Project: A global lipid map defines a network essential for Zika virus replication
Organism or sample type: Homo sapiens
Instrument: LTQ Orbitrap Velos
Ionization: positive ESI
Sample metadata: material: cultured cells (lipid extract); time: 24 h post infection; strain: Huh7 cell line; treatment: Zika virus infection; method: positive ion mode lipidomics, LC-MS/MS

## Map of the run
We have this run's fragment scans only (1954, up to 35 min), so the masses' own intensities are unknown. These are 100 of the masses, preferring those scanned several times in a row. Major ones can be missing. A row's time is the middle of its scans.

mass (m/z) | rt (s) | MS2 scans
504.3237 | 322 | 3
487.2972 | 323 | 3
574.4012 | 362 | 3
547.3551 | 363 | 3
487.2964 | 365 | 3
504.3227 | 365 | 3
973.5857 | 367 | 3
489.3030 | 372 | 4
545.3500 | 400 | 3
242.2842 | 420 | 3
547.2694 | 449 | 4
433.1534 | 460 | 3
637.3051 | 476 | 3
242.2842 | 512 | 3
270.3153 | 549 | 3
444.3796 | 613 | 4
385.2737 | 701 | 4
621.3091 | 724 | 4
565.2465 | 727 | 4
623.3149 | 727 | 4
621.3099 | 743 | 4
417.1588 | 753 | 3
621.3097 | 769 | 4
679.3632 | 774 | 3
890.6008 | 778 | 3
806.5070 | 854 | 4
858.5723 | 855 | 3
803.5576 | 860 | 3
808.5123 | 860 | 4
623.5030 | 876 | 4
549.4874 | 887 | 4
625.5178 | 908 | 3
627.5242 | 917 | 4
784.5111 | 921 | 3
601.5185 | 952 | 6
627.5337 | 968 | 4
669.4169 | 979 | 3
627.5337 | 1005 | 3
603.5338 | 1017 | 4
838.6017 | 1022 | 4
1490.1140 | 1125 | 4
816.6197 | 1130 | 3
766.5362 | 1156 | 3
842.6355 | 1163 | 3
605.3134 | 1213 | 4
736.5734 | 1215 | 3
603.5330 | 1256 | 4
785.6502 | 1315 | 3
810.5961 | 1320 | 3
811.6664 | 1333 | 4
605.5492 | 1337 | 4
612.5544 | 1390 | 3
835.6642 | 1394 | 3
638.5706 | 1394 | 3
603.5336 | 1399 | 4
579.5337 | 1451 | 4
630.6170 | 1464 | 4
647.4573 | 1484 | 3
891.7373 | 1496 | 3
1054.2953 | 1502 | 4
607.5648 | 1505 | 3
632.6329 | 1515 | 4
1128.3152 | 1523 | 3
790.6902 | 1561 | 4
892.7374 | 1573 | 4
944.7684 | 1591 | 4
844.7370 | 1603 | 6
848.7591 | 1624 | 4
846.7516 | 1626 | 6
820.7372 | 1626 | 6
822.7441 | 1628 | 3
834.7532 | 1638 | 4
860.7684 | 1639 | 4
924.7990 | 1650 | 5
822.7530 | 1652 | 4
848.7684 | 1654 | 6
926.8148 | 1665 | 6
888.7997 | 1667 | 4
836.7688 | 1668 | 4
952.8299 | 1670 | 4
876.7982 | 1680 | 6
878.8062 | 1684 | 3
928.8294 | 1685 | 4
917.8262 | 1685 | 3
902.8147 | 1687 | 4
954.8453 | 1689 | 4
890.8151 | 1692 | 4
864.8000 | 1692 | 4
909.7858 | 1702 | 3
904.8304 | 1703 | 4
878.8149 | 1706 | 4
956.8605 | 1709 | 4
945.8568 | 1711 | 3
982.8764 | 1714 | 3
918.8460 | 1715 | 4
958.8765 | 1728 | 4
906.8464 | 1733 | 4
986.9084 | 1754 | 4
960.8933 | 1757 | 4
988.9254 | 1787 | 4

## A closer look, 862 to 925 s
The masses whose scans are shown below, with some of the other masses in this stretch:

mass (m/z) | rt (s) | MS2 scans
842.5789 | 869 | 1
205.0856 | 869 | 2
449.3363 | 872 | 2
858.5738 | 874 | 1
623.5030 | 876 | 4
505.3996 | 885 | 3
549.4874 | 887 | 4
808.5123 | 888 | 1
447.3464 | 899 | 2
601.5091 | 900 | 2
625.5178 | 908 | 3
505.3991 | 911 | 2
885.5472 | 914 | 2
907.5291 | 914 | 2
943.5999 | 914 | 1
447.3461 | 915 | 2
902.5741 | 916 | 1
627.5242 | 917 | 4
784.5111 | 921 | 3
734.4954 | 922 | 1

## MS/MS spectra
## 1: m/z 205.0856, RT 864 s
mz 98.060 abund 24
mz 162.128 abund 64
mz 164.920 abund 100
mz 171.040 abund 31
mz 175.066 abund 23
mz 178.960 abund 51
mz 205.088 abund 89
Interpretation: By mass alone: 98.060 C5H8NO+.

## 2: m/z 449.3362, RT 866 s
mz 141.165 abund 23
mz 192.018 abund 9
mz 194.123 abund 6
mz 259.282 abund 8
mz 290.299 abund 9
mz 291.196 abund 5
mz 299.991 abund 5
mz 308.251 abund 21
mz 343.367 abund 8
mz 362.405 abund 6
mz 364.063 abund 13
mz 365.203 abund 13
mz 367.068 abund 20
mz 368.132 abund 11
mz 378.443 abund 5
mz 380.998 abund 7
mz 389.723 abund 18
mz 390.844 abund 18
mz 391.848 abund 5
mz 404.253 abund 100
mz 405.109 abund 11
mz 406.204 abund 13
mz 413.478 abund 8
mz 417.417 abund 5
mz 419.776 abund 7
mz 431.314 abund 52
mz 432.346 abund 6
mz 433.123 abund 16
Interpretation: Best ion formula, uncertain: C26H45N2O4+. This scan alone may not settle the call. Much of the strong signal is not assigned to this ion.

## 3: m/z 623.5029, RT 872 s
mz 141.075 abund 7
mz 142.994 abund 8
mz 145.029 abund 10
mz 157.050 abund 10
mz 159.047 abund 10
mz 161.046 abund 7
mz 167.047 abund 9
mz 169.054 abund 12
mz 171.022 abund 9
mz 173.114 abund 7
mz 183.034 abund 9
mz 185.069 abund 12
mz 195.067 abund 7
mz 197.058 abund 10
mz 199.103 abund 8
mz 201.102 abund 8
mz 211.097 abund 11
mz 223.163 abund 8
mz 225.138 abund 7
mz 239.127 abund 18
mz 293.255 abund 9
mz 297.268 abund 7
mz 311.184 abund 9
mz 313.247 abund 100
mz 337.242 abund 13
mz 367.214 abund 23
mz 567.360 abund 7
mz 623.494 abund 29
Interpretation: The ion is C41H67O4+. This scan alone may not settle the call. Much of the strong signal is not assigned to this ion.

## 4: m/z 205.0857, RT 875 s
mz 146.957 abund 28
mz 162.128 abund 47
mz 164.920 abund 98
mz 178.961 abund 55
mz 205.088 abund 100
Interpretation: Best ion formula, uncertain: C12H13O3+.

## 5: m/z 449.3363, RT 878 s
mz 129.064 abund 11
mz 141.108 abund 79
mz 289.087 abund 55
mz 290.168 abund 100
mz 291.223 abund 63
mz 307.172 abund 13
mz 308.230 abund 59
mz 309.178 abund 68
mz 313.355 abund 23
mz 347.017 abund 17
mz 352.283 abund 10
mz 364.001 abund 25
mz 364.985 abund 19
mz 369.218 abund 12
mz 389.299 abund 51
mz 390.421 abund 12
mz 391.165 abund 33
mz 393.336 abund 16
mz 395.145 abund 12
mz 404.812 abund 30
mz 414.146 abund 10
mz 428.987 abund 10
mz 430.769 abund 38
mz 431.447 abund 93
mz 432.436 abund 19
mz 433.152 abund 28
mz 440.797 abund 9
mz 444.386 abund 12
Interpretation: Best ion formula, uncertain: C26H45N2O4+. This scan alone may not settle the call. Much of the strong signal is not assigned to this ion.

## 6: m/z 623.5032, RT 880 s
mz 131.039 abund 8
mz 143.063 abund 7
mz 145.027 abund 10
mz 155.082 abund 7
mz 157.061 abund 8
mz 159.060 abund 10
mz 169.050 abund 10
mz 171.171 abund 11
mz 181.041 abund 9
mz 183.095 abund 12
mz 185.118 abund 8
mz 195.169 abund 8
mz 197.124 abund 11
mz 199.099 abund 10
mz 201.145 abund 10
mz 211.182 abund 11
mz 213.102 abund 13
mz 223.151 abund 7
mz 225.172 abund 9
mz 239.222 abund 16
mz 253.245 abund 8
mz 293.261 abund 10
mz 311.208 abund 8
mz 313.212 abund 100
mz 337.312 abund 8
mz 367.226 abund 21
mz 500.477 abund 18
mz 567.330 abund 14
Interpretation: The ion is C41H67O4+. This scan alone may not settle the call. Much of the strong signal is not assigned to this ion.

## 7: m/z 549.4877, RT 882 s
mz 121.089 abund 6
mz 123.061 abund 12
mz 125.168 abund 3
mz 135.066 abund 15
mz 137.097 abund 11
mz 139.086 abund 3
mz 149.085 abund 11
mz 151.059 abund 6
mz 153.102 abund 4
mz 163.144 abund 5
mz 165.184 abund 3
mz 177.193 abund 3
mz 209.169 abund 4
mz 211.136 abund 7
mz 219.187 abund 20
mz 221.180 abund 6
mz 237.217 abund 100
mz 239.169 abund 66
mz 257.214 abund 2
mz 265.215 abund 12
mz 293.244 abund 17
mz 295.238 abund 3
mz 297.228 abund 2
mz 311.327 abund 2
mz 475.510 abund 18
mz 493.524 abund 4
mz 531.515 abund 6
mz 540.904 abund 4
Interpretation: The ion is C35H65O4+. This scan alone may not settle the call.

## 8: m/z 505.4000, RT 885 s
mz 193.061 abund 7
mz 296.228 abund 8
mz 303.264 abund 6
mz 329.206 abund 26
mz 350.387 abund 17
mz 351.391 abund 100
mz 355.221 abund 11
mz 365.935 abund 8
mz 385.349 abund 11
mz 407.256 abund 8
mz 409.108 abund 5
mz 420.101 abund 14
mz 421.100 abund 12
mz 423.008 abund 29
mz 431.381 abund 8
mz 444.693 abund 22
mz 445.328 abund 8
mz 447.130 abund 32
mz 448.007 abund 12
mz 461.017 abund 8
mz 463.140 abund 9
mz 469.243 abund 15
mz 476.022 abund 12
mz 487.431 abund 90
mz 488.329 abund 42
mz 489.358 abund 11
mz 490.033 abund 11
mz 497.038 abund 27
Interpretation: Best ion formula, uncertain: C30H53N2O4+. This scan alone may not settle the call. Much of the strong signal is not assigned to this ion.

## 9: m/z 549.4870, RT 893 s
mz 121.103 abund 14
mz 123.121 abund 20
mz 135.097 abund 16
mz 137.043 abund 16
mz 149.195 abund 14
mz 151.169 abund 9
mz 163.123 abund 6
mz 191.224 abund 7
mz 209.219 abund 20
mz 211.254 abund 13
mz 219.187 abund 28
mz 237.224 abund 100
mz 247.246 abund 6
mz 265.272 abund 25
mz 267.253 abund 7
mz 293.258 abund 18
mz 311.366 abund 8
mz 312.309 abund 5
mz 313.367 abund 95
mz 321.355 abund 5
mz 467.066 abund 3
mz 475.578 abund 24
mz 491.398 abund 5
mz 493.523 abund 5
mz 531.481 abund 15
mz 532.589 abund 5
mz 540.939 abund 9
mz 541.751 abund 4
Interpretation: The ion is C35H65O4+. This scan alone may not settle the call.

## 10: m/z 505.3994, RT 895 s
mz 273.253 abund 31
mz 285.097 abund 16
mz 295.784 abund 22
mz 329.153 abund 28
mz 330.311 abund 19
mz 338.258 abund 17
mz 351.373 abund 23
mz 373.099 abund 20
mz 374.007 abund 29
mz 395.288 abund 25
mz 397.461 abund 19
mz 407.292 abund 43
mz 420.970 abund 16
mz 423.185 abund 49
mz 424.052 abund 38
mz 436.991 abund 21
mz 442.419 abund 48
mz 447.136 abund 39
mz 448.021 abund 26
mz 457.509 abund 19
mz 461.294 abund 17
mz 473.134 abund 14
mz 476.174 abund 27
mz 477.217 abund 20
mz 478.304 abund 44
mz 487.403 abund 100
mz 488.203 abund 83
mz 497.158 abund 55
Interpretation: Best ion formula, uncertain: C30H53N2O4+. This scan alone may not settle the call.

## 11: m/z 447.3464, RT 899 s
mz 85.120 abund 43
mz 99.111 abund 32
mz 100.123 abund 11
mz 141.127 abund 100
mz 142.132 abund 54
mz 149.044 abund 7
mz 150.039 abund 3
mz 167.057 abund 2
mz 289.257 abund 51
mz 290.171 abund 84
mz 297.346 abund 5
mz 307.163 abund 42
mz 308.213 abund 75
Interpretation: Best ion formula, uncertain: C28H47O4+. Much of the strong signal is not assigned to this ion.

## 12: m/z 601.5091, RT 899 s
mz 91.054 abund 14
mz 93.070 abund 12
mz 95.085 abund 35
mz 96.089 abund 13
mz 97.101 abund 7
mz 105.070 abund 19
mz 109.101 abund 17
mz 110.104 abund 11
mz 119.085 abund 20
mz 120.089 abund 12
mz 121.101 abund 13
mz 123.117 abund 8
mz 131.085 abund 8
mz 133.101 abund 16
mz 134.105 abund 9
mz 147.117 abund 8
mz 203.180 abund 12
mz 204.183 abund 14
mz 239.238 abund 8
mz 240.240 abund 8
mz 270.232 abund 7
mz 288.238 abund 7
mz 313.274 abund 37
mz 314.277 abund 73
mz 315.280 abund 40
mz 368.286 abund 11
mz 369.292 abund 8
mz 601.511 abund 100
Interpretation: By mass alone: 147.117 C11H15+, 133.101 C10H13+, 131.085 C10H11+, 123.117 C9H15+, 121.101 C9H13+, 119.085 C9H11+, 109.101 C8H13+, 105.070 C8H9+, 97.101 C7H13+, 95.085 C7H11+, 93.070 C7H9+, 91.054 C7H7+. Commonly read as 91.054 (benzyl or tropylium), though other structures fit.

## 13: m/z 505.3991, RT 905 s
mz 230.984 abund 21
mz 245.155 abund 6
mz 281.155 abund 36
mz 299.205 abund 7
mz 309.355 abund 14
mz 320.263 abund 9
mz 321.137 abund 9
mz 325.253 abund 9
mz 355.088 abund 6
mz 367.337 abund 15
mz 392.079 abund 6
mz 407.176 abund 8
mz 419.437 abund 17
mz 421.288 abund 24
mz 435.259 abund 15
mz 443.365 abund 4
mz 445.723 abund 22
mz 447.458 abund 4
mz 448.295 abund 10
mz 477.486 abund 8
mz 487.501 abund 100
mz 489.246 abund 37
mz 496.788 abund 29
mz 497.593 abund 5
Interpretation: Best ion formula, uncertain: C30H53N2O4+. This scan alone may not settle the call. Much of the strong signal is not assigned to this ion.

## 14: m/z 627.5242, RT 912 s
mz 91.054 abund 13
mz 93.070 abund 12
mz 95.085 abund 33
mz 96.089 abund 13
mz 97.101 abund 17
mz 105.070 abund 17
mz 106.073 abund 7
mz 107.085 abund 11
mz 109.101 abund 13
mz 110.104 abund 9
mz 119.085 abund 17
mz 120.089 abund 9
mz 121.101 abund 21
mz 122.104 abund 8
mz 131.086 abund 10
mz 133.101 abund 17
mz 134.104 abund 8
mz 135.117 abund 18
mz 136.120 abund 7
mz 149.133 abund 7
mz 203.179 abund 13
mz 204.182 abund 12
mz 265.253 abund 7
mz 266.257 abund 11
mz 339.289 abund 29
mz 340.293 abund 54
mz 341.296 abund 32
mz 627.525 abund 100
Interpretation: Best ion formula, uncertain: C41H69O4+. The selected precursor is its M+2 isotope peak.

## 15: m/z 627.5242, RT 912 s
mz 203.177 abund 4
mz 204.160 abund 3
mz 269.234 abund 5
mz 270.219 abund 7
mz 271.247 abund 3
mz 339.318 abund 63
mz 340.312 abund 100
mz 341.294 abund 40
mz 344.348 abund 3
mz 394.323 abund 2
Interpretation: Best ion formula, uncertain: C41H69O4+. The selected precursor is its M+2 isotope peak.

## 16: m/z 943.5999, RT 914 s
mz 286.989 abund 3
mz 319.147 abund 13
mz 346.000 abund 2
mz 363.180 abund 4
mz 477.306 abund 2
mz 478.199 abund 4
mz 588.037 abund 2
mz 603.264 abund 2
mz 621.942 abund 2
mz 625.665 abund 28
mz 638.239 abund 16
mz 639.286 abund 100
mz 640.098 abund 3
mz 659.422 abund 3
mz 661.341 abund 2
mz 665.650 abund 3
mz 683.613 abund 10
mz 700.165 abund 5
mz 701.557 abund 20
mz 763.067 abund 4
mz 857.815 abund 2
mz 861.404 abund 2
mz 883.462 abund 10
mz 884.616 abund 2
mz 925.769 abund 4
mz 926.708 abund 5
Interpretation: Best ion formula, uncertain: C49H88N2O13P+. This ion alone may not settle the call.
Peak assignments: 625.665 C45H85+; 639.286 C27H48N2O13P+

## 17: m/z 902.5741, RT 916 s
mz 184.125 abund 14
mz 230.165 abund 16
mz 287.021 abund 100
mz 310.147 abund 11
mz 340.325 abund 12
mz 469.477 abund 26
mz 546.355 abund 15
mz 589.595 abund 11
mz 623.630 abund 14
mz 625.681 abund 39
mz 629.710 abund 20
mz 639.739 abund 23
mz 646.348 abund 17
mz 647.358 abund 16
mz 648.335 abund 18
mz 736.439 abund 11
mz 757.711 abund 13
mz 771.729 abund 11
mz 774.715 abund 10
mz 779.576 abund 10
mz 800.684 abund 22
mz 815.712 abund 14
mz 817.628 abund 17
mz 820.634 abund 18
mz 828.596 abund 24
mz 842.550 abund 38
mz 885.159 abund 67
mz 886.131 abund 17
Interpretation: Best ion formula, uncertain: C47H85NO13P+.

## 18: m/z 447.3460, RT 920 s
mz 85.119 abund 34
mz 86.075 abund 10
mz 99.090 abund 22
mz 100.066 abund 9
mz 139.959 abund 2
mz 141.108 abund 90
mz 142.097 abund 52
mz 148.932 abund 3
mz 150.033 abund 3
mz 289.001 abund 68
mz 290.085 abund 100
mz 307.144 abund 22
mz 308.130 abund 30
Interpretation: Best ion formula, uncertain: C28H47O4+. This scan alone may not settle the call. Much of the strong signal is not assigned to this ion.

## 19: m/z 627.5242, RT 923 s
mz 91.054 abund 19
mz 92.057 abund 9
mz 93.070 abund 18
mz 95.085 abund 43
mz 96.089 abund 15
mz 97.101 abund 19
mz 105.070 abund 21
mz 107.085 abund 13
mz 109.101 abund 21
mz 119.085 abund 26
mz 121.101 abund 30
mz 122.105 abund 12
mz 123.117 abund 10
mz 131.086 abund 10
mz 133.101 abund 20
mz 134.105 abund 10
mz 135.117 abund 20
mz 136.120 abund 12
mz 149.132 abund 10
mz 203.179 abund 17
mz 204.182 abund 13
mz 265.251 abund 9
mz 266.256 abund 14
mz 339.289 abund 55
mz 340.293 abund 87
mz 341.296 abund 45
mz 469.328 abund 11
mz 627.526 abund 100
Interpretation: Best ion formula, uncertain: C41H69O4+. The selected precursor is its M+2 isotope peak.

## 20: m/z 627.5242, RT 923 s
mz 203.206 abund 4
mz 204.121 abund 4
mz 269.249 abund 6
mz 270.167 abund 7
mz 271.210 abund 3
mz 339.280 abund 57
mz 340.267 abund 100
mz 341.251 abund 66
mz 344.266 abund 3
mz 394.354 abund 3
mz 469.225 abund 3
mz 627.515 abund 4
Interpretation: Best ion formula, uncertain: C41H69O4+. The selected precursor is its M+2 isotope peak.

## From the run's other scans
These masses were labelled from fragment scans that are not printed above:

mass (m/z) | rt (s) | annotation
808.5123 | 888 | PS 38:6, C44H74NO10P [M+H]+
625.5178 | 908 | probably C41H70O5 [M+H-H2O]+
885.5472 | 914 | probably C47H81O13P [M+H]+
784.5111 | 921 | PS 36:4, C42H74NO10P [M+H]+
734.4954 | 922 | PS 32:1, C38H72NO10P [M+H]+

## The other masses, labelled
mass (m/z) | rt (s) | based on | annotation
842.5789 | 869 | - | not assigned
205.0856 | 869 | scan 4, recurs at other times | tentatively C12H13O3+ (perhaps background, or a peak's tail)
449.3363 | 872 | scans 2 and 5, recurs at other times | tentatively C26H45N2O4+ (the spectrum may be mixed) (perhaps background, or a peak's tail)
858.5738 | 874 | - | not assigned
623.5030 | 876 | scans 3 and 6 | probably C41H67O4+ (the spectrum may be mixed)
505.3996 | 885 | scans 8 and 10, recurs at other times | tentatively C30H53N2O4+ (the spectrum may be mixed) (perhaps background, or a peak's tail)
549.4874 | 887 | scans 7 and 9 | probably C35H65O4+
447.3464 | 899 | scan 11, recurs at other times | tentatively C28H47O4+ (the spectrum may be mixed) (perhaps background, or a peak's tail)
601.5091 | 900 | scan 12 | not assigned
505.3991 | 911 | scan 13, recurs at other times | tentatively C30H53N2O4+ (the spectrum may be mixed) (perhaps background, or a peak's tail)
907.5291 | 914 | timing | probably [M+Na]+ of the molecule that gives 885.5472 (C47H81O13P)
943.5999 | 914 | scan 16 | tentatively C49H88N2O13P+
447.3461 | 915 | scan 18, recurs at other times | tentatively C28H47O4+ (the spectrum may be mixed) (perhaps background, or a peak's tail)
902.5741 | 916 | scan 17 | tentatively C47H85NO13P+
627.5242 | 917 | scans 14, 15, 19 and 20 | perhaps an isotope peak of C41H69O4+

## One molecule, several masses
- At 914 s, 2 masses probably come from one molecule, C47H81O13P: 885.5472 [M+H]+ and 907.5291 [M+Na]+.